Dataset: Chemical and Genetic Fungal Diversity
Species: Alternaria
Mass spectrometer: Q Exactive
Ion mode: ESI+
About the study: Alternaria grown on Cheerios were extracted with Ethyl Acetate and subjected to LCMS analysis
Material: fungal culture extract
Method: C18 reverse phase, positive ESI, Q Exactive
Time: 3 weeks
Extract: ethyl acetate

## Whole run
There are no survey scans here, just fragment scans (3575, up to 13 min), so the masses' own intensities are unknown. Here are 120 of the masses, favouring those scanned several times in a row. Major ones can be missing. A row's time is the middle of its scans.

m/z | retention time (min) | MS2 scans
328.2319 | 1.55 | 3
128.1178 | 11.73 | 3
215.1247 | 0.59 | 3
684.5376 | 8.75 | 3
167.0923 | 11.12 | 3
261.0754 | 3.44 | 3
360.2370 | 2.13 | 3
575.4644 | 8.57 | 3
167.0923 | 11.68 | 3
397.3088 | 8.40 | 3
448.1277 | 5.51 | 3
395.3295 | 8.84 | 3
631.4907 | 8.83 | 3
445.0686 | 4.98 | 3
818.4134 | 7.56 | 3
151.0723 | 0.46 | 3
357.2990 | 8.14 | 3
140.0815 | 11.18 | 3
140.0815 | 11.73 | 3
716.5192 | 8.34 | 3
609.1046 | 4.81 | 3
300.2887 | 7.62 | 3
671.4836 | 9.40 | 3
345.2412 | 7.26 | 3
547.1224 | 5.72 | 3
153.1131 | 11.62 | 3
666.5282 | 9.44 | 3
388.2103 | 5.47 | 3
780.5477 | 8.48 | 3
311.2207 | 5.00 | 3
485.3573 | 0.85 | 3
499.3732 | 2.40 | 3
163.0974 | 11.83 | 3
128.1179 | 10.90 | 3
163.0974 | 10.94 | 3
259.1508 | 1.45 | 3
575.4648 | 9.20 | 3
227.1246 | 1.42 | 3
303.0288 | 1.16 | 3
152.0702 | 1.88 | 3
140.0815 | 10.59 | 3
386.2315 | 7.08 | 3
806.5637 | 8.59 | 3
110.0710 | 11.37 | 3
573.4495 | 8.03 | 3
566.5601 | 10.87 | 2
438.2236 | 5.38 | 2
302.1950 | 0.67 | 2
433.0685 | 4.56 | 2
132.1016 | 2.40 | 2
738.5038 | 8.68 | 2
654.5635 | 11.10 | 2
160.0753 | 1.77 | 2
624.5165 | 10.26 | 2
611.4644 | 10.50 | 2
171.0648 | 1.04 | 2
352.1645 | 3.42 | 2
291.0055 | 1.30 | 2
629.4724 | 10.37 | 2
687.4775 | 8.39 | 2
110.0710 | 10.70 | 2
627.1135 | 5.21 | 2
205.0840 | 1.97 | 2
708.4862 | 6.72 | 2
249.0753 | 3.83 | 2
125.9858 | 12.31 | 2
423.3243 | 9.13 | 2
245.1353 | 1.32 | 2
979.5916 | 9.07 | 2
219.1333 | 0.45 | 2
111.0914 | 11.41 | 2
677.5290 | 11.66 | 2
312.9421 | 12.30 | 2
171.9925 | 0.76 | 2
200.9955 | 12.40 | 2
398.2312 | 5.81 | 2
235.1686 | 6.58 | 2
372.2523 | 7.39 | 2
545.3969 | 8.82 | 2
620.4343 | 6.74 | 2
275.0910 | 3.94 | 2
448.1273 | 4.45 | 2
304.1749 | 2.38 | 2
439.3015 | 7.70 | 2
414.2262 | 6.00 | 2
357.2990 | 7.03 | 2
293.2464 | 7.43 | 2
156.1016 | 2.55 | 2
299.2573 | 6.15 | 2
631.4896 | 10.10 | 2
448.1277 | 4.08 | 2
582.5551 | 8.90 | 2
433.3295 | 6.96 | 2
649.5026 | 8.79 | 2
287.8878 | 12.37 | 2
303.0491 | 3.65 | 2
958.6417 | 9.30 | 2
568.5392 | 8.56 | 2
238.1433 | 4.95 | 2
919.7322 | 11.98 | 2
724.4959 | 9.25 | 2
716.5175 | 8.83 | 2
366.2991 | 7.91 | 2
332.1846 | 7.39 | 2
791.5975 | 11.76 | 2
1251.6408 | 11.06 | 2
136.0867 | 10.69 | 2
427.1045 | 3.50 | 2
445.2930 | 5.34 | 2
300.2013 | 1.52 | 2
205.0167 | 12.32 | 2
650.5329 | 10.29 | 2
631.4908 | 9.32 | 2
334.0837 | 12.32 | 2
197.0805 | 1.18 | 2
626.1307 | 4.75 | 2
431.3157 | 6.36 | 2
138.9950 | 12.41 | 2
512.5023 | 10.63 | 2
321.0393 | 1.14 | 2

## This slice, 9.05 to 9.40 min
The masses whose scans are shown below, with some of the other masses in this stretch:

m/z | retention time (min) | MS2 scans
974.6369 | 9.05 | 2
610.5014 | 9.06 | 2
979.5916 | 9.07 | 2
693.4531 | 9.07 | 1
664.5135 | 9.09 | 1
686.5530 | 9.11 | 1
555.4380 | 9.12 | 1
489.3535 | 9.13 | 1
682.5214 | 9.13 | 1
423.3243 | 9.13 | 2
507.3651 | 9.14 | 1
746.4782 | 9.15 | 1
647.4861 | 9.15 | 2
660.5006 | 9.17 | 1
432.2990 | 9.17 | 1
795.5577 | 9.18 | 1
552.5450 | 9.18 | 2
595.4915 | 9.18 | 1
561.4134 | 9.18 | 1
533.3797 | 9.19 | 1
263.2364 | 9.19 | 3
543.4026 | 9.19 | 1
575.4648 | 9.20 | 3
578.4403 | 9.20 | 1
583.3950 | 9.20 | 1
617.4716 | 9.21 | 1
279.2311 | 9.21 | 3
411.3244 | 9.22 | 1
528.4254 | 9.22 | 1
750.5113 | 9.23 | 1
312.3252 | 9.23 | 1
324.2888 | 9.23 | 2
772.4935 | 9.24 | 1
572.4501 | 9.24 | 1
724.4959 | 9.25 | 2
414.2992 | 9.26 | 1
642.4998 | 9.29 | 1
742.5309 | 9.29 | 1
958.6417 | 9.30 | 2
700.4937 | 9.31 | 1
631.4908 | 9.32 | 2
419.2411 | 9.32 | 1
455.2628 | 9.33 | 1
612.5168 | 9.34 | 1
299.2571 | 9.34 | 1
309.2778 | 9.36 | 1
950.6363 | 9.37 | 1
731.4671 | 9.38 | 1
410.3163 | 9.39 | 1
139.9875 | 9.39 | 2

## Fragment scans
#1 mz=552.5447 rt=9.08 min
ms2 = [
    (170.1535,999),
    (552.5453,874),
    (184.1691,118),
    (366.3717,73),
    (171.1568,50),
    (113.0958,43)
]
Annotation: Ion C34H70N3O2+, likely [M+H]+ of C34H69N3O2; structure open. (p = 0.80). Class: Fatty Acyls.
Structure candidates for C34H69N3O2 [M+H]+, most likely first: 0.12 CCCCCCCCCCCCCCCCCCCC(=O)NCCCCNCCCNC(=O)CCCCCC (in silico); 0.88 something else
Annotated peaks: 113.0958 = C7H13O+; 170.1535 = C10H20NO+; 184.1691 = C11H22NO+; 366.3717 = C24H48NO+; 552.5453 = C34H70N3O2+ precursor

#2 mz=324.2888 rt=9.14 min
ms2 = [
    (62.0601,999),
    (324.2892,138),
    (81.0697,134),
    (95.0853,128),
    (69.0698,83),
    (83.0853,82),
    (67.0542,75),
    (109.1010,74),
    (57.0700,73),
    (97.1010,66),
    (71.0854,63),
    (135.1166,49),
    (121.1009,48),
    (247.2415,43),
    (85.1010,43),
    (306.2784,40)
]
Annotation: Tentatively the lipid NAE 18:2 (C20H37NO2, [M+H]+). (p = 0.68).
Annotated peaks: 57.0700 = C4H9+; 62.0601 = C2H8NO+; 67.0542 = C5H7+; 69.0698 = C5H9+; 71.0854 = C5H11+; 81.0697 = C6H9+; 83.0853 = C6H11+; 85.1010 = C6H13+; 95.0853 = C7H11+; 97.1010 = C7H13+; 109.1010 = C8H13+; 135.1166 = C10H15+; 247.2415 = C18H31+ loss of C2H7NO2; 306.2784 = C20H36NO+ loss of H2O; 324.2892 = C20H38NO2+ precursor

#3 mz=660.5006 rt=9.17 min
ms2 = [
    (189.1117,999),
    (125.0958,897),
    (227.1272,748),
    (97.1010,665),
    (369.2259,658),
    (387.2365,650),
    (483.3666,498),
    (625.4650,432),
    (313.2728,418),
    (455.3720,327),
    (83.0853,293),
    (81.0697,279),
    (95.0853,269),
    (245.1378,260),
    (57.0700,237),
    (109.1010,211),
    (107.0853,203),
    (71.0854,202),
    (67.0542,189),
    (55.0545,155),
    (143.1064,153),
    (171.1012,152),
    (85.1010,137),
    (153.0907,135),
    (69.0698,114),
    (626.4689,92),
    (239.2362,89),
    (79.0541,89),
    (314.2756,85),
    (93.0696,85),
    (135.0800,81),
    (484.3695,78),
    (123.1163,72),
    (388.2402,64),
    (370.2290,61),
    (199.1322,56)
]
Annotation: Best ion formula, uncertain: C36H70NO9+.
Annotated peaks: 55.0545 = C4H7+; 57.0700 = C4H9+; 67.0542 = C5H7+; 69.0698 = C5H9+; 71.0854 = C5H11+; 79.0541 = C6H7+; 81.0697 = C6H9+; 83.0853 = C6H11+; 85.1010 = C6H13+; 93.0696 = C7H9+; 95.0853 = C7H11+; 97.1010 = C7H13+; 107.0853 = C8H11+; 109.1010 = C8H13+; 123.1163 = C9H15+; 125.0958 = C8H13O+; 135.0800 = C9H11O+; 143.1064 = C8H15O2+; 153.0907 = C9H13O2+; 171.1012 = C9H15O3+; 189.1117 = C9H17O4+; 199.1322 = C11H19O3+; 227.1272 = C12H19O4+; 239.2362 = C16H31O+; 245.1378 = C12H21O5+; 313.2728 = C19H37O3+; 387.2365 = C20H35O7+; 455.3720 = C27H51O5+; 483.3666 = C28H51O6+; 625.4650 = C36H65O8+ loss of H2O + NH3

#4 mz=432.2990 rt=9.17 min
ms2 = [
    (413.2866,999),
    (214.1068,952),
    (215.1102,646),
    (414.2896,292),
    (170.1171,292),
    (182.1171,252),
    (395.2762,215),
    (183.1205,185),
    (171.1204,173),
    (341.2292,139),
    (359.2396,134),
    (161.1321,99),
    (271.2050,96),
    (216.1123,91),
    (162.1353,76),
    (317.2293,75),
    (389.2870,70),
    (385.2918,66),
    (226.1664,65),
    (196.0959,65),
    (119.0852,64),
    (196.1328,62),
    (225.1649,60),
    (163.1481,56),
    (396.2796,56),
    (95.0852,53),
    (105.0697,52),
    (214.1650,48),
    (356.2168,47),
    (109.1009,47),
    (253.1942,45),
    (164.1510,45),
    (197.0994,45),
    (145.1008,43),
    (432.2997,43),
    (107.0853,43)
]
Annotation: Low-mass fragments fit 170.1171 C9H16NO2+, 163.1481 C12H19+, 161.1321 C12H17+, 119.0852 C9H11+, 105.0697 C8H9+, 95.0852 C7H11+. No confident formula. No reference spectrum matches.

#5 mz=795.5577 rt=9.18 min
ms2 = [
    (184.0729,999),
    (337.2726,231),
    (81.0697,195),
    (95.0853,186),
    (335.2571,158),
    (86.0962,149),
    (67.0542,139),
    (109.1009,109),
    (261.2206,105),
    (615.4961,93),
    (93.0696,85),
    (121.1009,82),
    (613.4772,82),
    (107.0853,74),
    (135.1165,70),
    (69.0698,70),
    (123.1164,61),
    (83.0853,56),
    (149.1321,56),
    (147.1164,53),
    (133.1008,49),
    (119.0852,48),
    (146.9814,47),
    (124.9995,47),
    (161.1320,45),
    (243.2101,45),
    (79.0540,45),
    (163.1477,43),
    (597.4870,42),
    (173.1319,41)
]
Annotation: Best ion formula, uncertain: C42H81N2NaO8P+. Another ion of the same compound would help confirm this. (p = 0.64).
Annotated peaks: 67.0542 = C5H7+; 69.0698 = C5H9+; 79.0540 = C6H7+; 81.0697 = C6H9+; 83.0853 = C6H11+; 86.0962 = C5H12N+; 93.0696 = C7H9+; 95.0853 = C7H11+; 107.0853 = C8H11+; 109.1009 = C8H13+; 119.0852 = C9H11+; 123.1164 = C9H15+; 133.1008 = C10H13+; 135.1165 = C10H15+; 146.9814 = C2H5NaO4P+; 147.1164 = C11H15+; 149.1321 = C11H17+; 161.1320 = C12H17+; 163.1477 = C12H19+; 173.1319 = C13H17+; 243.2101 = C18H27+; 261.2206 = C18H29O+

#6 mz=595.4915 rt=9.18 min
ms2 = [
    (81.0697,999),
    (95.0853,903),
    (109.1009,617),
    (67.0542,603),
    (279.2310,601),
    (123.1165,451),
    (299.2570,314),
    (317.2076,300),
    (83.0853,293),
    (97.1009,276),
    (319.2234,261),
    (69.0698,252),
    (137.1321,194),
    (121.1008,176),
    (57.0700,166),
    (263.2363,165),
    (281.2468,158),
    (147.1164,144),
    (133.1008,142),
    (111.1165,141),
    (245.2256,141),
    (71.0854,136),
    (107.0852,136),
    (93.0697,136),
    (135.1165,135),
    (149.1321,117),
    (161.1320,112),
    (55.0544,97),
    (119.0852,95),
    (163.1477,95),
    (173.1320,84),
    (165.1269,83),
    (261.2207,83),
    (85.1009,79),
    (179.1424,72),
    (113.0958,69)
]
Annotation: Best ion formula, uncertain: C36H67O6+. (p = 0.81).
Annotated peaks: 55.0544 = C4H7+; 57.0700 = C4H9+; 67.0542 = C5H7+; 69.0698 = C5H9+; 71.0854 = C5H11+; 81.0697 = C6H9+; 83.0853 = C6H11+; 85.1009 = C6H13+; 93.0697 = C7H9+; 95.0853 = C7H11+; 97.1009 = C7H13+; 107.0852 = C8H11+; 109.1009 = C8H13+; 111.1165 = C8H15+; 113.0958 = C7H13O+; 119.0852 = C9H11+; 123.1165 = C9H15+; 133.1008 = C10H13+; 135.1165 = C10H15+; 137.1321 = C10H17+; 147.1164 = C11H15+; 149.1321 = C11H17+; 161.1320 = C12H17+; 163.1477 = C12H19+; 165.1269 = C11H17O+; 173.1320 = C13H17+; 179.1424 = C12H19O+; 245.2256 = C18H29+; 261.2207 = C18H29O+; 263.2363 = C18H31O+; 279.2310 = C18H31O2+; 281.2468 = C18H33O2+; 299.2570 = C18H35O3+

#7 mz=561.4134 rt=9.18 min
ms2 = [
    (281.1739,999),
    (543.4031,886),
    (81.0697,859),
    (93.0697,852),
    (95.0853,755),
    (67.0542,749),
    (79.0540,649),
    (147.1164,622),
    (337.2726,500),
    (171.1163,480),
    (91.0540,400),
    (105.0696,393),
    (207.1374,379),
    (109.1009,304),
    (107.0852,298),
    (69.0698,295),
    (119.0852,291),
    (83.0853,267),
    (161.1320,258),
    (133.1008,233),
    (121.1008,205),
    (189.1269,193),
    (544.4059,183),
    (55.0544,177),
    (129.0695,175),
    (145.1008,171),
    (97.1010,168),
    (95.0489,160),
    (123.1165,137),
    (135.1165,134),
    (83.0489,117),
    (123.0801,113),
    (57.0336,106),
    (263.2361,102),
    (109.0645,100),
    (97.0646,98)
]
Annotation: Ion formula C34H57O6+; adduct and structure open. (p = 0.98).
Annotated peaks: 55.0544 = C4H7+; 57.0336 = C3H5O+; 67.0542 = C5H7+; 69.0698 = C5H9+; 79.0540 = C6H7+; 81.0697 = C6H9+; 83.0489 = C5H7O+; 83.0853 = C6H11+; 91.0540 = C7H7+; 93.0697 = C7H9+; 95.0489 = C6H7O+; 95.0853 = C7H11+; 97.0646 = C6H9O+; 97.1010 = C7H13+; 105.0696 = C8H9+; 107.0852 = C8H11+; 109.0645 = C7H9O+; 109.1009 = C8H13+; 119.0852 = C9H11+; 123.0801 = C8H11O+; 123.1165 = C9H15+; 129.0695 = C10H9+; 133.1008 = C10H13+; 135.1165 = C10H15+; 145.1008 = C11H13+; 147.1164 = C11H15+; 161.1320 = C12H17+; 171.1163 = C13H15+; 189.1269 = C13H17O+; 207.1374 = C13H19O2+; 263.2361 = C18H31O+; 281.1739 = C16H25O4+; 337.2726 = C21H37O3+; 543.4031 = C34H55O5+ loss of H2O

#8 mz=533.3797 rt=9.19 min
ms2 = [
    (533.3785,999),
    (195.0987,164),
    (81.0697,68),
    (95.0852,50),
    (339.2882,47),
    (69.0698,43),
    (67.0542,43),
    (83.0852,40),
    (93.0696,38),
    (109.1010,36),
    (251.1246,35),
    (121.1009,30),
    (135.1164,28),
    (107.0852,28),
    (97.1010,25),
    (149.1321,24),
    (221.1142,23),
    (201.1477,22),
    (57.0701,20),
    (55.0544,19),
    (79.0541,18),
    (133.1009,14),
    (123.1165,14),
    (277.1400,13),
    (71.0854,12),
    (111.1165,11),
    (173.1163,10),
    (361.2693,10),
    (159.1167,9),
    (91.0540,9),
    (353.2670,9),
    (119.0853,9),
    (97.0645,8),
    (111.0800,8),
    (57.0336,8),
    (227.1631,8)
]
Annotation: Best ion formula, uncertain: C30H54NaO6+.
Annotated peaks: 55.0544 = C4H7+; 57.0336 = C3H5O+; 57.0701 = C4H9+; 67.0542 = C5H7+; 69.0698 = C5H9+; 71.0854 = C5H11+; 79.0541 = C6H7+; 81.0697 = C6H9+; 83.0852 = C6H11+; 91.0540 = C7H7+; 93.0696 = C7H9+; 95.0852 = C7H11+; 97.0645 = C6H9O+; 97.1010 = C7H13+; 107.0852 = C8H11+; 109.1010 = C8H13+; 111.0800 = C7H11O+; 111.1165 = C8H15+; 119.0853 = C9H11+; 123.1165 = C9H15+; 133.1009 = C10H13+; 135.1164 = C10H15+; 149.1321 = C11H17+; 159.1167 = C12H15+; 173.1163 = C9H17O3+; 195.0987 = C9H16NaO3+; 201.1477 = C11H21O3+; 221.1142 = C11H18NaO3+; 227.1631 = C13H23O3+; 251.1246 = C12H20NaO4+; 277.1400 = C14H22NaO4+; 339.2882 = C21H39O3+; 353.2670 = C21H37O4+; 361.2693 = C21H38NaO3+; 533.3785 = C30H54NaO6+ precursor

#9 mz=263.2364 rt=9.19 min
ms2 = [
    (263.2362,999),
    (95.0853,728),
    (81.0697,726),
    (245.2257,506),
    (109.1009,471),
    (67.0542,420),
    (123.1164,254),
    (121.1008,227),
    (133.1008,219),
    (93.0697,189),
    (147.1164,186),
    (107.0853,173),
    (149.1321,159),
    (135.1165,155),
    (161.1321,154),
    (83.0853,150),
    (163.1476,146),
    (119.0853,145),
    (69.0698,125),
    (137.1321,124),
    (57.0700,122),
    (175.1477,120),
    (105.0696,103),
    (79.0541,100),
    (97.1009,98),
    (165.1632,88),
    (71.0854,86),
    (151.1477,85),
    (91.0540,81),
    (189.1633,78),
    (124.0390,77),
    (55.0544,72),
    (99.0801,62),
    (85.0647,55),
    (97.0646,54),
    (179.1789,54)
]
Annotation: Ion formula C18H31O+; adduct and structure open. (p = 1.00). Class: Fatty Acyls.
Annotated peaks: 55.0544 = C4H7+; 57.0700 = C4H9+; 67.0542 = C5H7+; 69.0698 = C5H9+; 71.0854 = C5H11+; 79.0541 = C6H7+; 81.0697 = C6H9+; 83.0853 = C6H11+; 85.0647 = C5H9O+; 91.0540 = C7H7+; 93.0697 = C7H9+; 95.0853 = C7H11+; 97.0646 = C6H9O+; 97.1009 = C7H13+; 99.0801 = C6H11O+; 105.0696 = C8H9+; 107.0853 = C8H11+; 109.1009 = C8H13+; 119.0853 = C9H11+; 123.1164 = C9H15+; 133.1008 = C10H13+; 135.1165 = C10H15+; 137.1321 = C10H17+; 147.1164 = C11H15+; 149.1321 = C11H17+; 151.1477 = C11H19+; 161.1321 = C12H17+; 163.1476 = C12H19+; 165.1632 = C12H21+ loss of C6H10O; 175.1477 = C13H19+ loss of C5H12O; 179.1789 = C13H23+ loss of C5H8O; 189.1633 = C14H21+ loss of C4H10O; 245.2257 = C18H29+ loss of H2O; 263.2362 = C18H31O+ precursor

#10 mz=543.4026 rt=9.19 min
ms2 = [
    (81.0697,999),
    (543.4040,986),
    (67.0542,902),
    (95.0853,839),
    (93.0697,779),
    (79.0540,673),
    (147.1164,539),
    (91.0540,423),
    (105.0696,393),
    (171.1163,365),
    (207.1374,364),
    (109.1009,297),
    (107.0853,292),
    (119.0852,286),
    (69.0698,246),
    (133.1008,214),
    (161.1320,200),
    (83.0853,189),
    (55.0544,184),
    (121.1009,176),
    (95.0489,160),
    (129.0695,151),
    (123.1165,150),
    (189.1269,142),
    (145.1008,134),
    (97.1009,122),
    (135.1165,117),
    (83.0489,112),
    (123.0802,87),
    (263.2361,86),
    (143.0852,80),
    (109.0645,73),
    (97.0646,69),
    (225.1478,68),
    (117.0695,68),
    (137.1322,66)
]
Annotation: Ion formula C34H55O5+; adduct and structure open. (p = 0.93).
Annotated peaks: 55.0544 = C4H7+; 67.0542 = C5H7+; 69.0698 = C5H9+; 79.0540 = C6H7+; 81.0697 = C6H9+; 83.0489 = C5H7O+; 83.0853 = C6H11+; 91.0540 = C7H7+; 93.0697 = C7H9+; 95.0489 = C6H7O+; 95.0853 = C7H11+; 97.0646 = C6H9O+; 97.1009 = C7H13+; 105.0696 = C8H9+; 107.0853 = C8H11+; 109.0645 = C7H9O+; 109.1009 = C8H13+; 117.0695 = C9H9+; 119.0852 = C9H11+; 123.0802 = C8H11O+; 123.1165 = C9H15+; 129.0695 = C10H9+; 133.1008 = C10H13+; 135.1165 = C10H15+; 137.1322 = C10H17+; 143.0852 = C11H11+; 145.1008 = C11H13+; 147.1164 = C11H15+; 161.1320 = C12H17+; 171.1163 = C13H15+; 189.1269 = C13H17O+; 207.1374 = C13H19O2+; 225.1478 = C13H21O3+; 263.2361 = C18H31O+; 543.4040 = C34H55O5+ precursor

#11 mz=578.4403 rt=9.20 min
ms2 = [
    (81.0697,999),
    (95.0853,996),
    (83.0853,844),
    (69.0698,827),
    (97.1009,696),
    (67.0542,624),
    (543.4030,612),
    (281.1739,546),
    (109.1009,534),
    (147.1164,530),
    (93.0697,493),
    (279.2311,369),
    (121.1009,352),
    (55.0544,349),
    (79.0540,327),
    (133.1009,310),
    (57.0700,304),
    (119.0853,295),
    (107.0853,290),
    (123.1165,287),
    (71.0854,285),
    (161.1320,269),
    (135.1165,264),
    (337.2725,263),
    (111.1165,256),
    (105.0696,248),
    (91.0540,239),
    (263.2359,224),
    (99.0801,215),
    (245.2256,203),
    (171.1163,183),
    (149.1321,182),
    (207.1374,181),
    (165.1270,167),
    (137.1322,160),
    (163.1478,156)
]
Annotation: Best ion formula, uncertain: C34H60NO6+. (p = 0.82).
Annotated peaks: 55.0544 = C4H7+; 57.0700 = C4H9+; 67.0542 = C5H7+; 69.0698 = C5H9+; 71.0854 = C5H11+; 79.0540 = C6H7+; 81.0697 = C6H9+; 83.0853 = C6H11+; 91.0540 = C7H7+; 93.0697 = C7H9+; 95.0853 = C7H11+; 97.1009 = C7H13+; 99.0801 = C6H11O+; 105.0696 = C8H9+; 107.0853 = C8H11+; 109.1009 = C8H13+; 111.1165 = C8H15+; 119.0853 = C9H11+; 123.1165 = C9H15+; 133.1009 = C10H13+; 135.1165 = C10H15+; 137.1322 = C10H17+; 147.1164 = C11H15+; 149.1321 = C11H17+; 161.1320 = C12H17+; 163.1478 = C12H19+; 165.1270 = C11H17O+; 171.1163 = C13H15+; 207.1374 = C13H19O2+; 245.2256 = C18H29+; 263.2359 = C18H31O+; 279.2311 = C18H31O2+; 281.1739 = C16H25O4+; 337.2725 = C21H37O3+; 543.4030 = C34H55O5+ loss of H2O + NH3

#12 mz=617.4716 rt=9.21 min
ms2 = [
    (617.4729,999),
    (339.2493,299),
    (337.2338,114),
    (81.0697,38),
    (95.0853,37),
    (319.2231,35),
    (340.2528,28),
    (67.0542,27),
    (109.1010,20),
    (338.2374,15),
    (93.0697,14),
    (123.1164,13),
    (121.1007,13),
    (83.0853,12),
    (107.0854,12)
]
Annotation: Best ion formula, uncertain: C36H66NaO6+. This scan alone may not settle the call. (p = 0.66).
Annotated peaks: 67.0542 = C5H7+; 81.0697 = C6H9+; 83.0853 = C6H11+; 93.0697 = C7H9+; 95.0853 = C7H11+; 107.0854 = C8H11+; 109.1010 = C8H13+; 123.1164 = C9H15+; 319.2231 = C18H32NaO3+; 337.2338 = C18H34NaO4+; 339.2493 = C18H36NaO4+; 617.4729 = C36H66NaO6+ precursor

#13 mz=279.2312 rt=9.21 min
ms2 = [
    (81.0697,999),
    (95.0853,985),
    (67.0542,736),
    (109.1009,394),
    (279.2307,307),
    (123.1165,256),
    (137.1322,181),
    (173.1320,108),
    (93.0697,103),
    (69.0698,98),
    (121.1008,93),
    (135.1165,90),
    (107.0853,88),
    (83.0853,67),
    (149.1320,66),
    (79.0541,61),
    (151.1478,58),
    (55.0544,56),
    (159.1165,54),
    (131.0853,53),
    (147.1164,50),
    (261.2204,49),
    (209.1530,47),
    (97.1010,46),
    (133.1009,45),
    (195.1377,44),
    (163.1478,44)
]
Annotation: Ion formula C18H31O2+; adduct and structure open. (p = 1.00). Class: Fatty Acyls.
Annotated peaks: 55.0544 = C4H7+; 67.0542 = C5H7+; 69.0698 = C5H9+; 79.0541 = C6H7+; 81.0697 = C6H9+; 83.0853 = C6H11+; 93.0697 = C7H9+; 95.0853 = C7H11+; 97.1010 = C7H13+; 107.0853 = C8H11+; 109.1009 = C8H13+; 123.1165 = C9H15+; 131.0853 = C10H11+; 133.1009 = C10H13+; 135.1165 = C10H15+; 137.1322 = C10H17+; 147.1164 = C11H15+; 149.1320 = C11H17+; 151.1478 = C11H19+; 163.1478 = C12H19+; 195.1377 = C12H19O2+ loss of C6H12; 209.1530 = C13H21O2+ loss of C5H10; 261.2204 = C18H29O+ loss of H2O; 279.2307 = C18H31O2+ precursor

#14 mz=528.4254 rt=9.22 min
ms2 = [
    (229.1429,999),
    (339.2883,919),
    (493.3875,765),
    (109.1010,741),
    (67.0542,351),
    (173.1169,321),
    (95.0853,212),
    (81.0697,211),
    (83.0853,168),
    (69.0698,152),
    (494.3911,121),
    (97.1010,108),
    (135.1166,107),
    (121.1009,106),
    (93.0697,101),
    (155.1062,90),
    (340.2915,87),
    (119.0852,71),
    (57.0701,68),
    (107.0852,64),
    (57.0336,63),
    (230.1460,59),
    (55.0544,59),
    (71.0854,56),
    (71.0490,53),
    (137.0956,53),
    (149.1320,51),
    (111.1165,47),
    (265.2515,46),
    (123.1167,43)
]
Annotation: Ion C30H58NO6+, likely [M+NH4]+ of C30H54O6; structure open. (p = 0.98). Class: Glycerolipids.
Annotated peaks: 55.0544 = C4H7+; 57.0336 = C3H5O+; 57.0701 = C4H9+; 67.0542 = C5H7+; 69.0698 = C5H9+; 71.0490 = C4H7O+; 71.0854 = C5H11+; 81.0697 = C6H9+; 83.0853 = C6H11+; 93.0697 = C7H9+; 95.0853 = C7H11+; 97.1010 = C7H13+; 107.0852 = C8H11+; 109.1010 = C8H13+; 111.1165 = C8H15+; 119.0852 = C9H11+; 123.1167 = C9H15+; 135.1166 = C10H15+; 137.0956 = C9H13O+; 149.1320 = C11H17+; 155.1062 = C9H15O2+; 173.1169 = C9H17O3+; 229.1429 = C12H21O4+; 265.2515 = C18H33O+; 339.2883 = C21H39O3+; 493.3875 = C30H53O5+ loss of H2O + NH3

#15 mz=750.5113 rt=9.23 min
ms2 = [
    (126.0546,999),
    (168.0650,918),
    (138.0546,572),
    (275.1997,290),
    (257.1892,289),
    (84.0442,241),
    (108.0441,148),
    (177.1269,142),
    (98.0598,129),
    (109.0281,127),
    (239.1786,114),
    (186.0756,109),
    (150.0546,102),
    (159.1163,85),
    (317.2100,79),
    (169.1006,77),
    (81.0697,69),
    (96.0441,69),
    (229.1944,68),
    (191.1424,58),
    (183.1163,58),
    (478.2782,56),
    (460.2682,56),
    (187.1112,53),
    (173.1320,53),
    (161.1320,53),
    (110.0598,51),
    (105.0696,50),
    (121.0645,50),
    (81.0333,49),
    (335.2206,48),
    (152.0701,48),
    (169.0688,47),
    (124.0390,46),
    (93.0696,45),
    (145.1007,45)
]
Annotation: Low-mass fragments fit 173.1320 C13H17+, 169.1006 C13H13+, 168.0650 C8H10NO3+, 161.1320 C12H17+, 159.1163 C12H15+, 138.0546 C7H8NO2+, 126.0546 C6H8NO2+, 110.0598 C6H8NO+, 109.0281 C6H5O2+, 108.0441 C6H6NO+, 98.0598 C5H8NO+, 96.0441 C5H6NO+, 84.0442 C4H6NO+, 81.0697 C6H9+. No confident formula. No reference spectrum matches.

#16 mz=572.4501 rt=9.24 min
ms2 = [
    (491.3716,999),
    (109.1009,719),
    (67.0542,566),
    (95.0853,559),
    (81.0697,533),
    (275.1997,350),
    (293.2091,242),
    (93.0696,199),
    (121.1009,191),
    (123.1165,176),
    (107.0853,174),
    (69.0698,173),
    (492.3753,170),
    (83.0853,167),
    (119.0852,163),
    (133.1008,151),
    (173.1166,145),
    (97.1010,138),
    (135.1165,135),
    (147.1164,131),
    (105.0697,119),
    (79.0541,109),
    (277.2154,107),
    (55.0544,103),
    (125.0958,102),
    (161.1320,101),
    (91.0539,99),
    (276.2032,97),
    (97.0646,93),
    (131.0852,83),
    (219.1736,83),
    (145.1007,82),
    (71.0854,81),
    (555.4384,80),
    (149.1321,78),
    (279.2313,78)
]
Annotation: Best ion formula, uncertain: C32H62NO7+. (p = 0.56).
Annotated peaks: 55.0544 = C4H7+; 67.0542 = C5H7+; 69.0698 = C5H9+; 71.0854 = C5H11+; 79.0541 = C6H7+; 81.0697 = C6H9+; 83.0853 = C6H11+; 91.0539 = C7H7+; 93.0696 = C7H9+; 95.0853 = C7H11+; 97.0646 = C6H9O+; 97.1010 = C7H13+; 105.0697 = C8H9+; 107.0853 = C8H11+; 109.1009 = C8H13+; 119.0852 = C9H11+; 123.1165 = C9H15+; 125.0958 = C8H13O+; 131.0852 = C10H11+; 133.1008 = C10H13+; 135.1165 = C10H15+; 145.1007 = C11H13+; 147.1164 = C11H15+; 149.1321 = C11H17+; 161.1320 = C12H17+; 173.1166 = C9H17O3+; 219.1736 = C15H23O+; 275.1997 = C18H27O2+; 277.2154 = C18H29O2+; 279.2313 = C18H31O2+; 491.3716 = C30H51O5+

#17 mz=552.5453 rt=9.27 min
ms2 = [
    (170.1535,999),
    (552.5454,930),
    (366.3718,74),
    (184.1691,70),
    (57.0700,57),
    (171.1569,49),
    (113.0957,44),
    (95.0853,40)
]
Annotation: Ion C34H70N3O2+, likely [M+H]+ of C34H69N3O2; structure open. (p = 0.79). Class: Fatty Acyls.
Structure candidates for C34H69N3O2 [M+H]+, most likely first: 0.12 CCCCCCCCCCCCCCCCCCCC(=O)NCCCCNCCCNC(=O)CCCCCC (in silico); 0.88 something else
Annotated peaks: 57.0700 = C4H9+; 95.0853 = C7H11+; 113.0957 = C7H13O+; 170.1535 = C10H20NO+; 184.1691 = C11H22NO+; 366.3718 = C24H48NO+; 552.5454 = C34H70N3O2+ precursor

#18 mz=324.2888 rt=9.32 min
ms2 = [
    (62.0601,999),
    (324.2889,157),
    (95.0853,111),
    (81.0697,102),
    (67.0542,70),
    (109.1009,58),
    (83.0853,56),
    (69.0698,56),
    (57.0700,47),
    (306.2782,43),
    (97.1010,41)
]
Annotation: Lipid NAE 18:2 (C20H37NO2, [M+H]+); chains and positions are not fixed. (p = 0.97).
Annotated peaks: 57.0700 = C4H9+; 62.0601 = C2H8NO+; 67.0542 = C5H7+; 69.0698 = C5H9+; 81.0697 = C6H9+; 83.0853 = C6H11+; 95.0853 = C7H11+; 97.1010 = C7H13+; 109.1009 = C8H13+; 306.2782 = C20H36NO+ loss of H2O; 324.2889 = C20H38NO2+ precursor

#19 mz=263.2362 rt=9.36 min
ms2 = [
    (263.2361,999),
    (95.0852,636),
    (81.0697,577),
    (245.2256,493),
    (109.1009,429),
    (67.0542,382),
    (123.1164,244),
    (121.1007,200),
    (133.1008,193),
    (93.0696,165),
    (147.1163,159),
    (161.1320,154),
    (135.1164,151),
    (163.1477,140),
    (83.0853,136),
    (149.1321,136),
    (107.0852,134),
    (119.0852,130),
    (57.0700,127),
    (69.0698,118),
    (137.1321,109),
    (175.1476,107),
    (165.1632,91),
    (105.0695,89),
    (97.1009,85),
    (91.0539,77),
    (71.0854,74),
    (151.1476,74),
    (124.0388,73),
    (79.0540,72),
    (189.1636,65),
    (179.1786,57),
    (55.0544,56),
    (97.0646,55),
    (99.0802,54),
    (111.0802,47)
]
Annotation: Ion formula C18H31O+; adduct and structure open. (p = 1.00). Class: Fatty Acyls.
Annotated peaks: 55.0544 = C4H7+; 57.0700 = C4H9+; 67.0542 = C5H7+; 69.0698 = C5H9+; 71.0854 = C5H11+; 79.0540 = C6H7+; 81.0697 = C6H9+; 83.0853 = C6H11+; 91.0539 = C7H7+; 93.0696 = C7H9+; 95.0852 = C7H11+; 97.0646 = C6H9O+; 97.1009 = C7H13+; 99.0802 = C6H11O+; 105.0695 = C8H9+; 107.0852 = C8H11+; 109.1009 = C8H13+; 111.0802 = C7H11O+; 119.0852 = C9H11+; 123.1164 = C9H15+; 133.1008 = C10H13+; 135.1164 = C10H15+; 137.1321 = C10H17+; 147.1163 = C11H15+; 149.1321 = C11H17+; 151.1476 = C11H19+; 161.1320 = C12H17+; 163.1477 = C12H19+; 165.1632 = C12H21+ loss of C6H10O; 175.1476 = C13H19+ loss of C5H12O; 179.1786 = C13H23+ loss of C5H8O; 189.1636 = C14H21+ loss of C4H10O; 245.2256 = C18H29+ loss of H2O; 263.2361 = C18H31O+ precursor

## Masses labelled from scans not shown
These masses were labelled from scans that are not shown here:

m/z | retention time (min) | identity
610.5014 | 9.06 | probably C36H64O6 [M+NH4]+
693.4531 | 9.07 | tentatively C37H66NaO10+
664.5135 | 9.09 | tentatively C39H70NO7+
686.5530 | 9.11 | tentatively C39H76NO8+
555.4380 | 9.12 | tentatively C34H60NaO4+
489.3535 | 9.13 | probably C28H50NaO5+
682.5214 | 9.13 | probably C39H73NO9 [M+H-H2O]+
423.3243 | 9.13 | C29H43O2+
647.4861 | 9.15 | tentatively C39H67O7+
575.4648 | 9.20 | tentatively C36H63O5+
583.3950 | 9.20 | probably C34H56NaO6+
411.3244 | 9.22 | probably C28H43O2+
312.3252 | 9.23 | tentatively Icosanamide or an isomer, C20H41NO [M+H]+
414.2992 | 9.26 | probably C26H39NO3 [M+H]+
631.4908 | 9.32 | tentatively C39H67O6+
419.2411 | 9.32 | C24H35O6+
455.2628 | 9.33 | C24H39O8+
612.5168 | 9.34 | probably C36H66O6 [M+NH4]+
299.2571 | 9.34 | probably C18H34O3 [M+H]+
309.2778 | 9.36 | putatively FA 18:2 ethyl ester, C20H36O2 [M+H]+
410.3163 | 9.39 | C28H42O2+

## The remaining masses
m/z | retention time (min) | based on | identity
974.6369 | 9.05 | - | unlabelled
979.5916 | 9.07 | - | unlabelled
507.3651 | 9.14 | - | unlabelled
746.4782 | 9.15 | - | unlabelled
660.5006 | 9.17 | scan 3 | tentatively C36H70NO9+
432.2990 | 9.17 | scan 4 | unlabelled
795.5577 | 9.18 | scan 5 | tentatively C42H81N2NaO8P+
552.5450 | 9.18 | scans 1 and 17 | probably C34H69N3O2 [M+H]+
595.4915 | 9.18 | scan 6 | tentatively C36H67O6+
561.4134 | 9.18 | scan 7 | C34H57O6+
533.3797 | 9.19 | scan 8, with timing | probably [M+Na]+ of the molecule that gives 528.4254 (C30H54O6)
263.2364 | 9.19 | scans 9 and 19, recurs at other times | C18H31O+ (perhaps background, or a peak's tail)
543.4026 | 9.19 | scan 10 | C34H55O5+
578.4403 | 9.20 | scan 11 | tentatively C34H60NO6+
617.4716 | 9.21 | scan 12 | tentatively C36H66NaO6+
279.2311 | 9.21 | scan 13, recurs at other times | C18H31O2+ (perhaps background, or a peak's tail)
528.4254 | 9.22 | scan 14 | probably C30H54O6 [M+NH4]+
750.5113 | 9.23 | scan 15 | unlabelled
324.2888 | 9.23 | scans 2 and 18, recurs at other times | NAE 18:2, C20H37NO2 [M+H]+ (perhaps background, or a peak's tail)
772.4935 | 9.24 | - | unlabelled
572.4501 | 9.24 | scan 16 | tentatively C32H62NO7+
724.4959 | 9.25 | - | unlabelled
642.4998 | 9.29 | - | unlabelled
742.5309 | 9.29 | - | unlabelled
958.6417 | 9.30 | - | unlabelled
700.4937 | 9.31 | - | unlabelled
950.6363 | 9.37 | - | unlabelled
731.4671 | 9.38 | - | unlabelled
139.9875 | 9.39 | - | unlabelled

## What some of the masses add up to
- At 9.22 min, 2 masses probably come from one molecule, C30H54O6: 528.4254 [M+NH4]+ and 533.3797 [M+Na]+.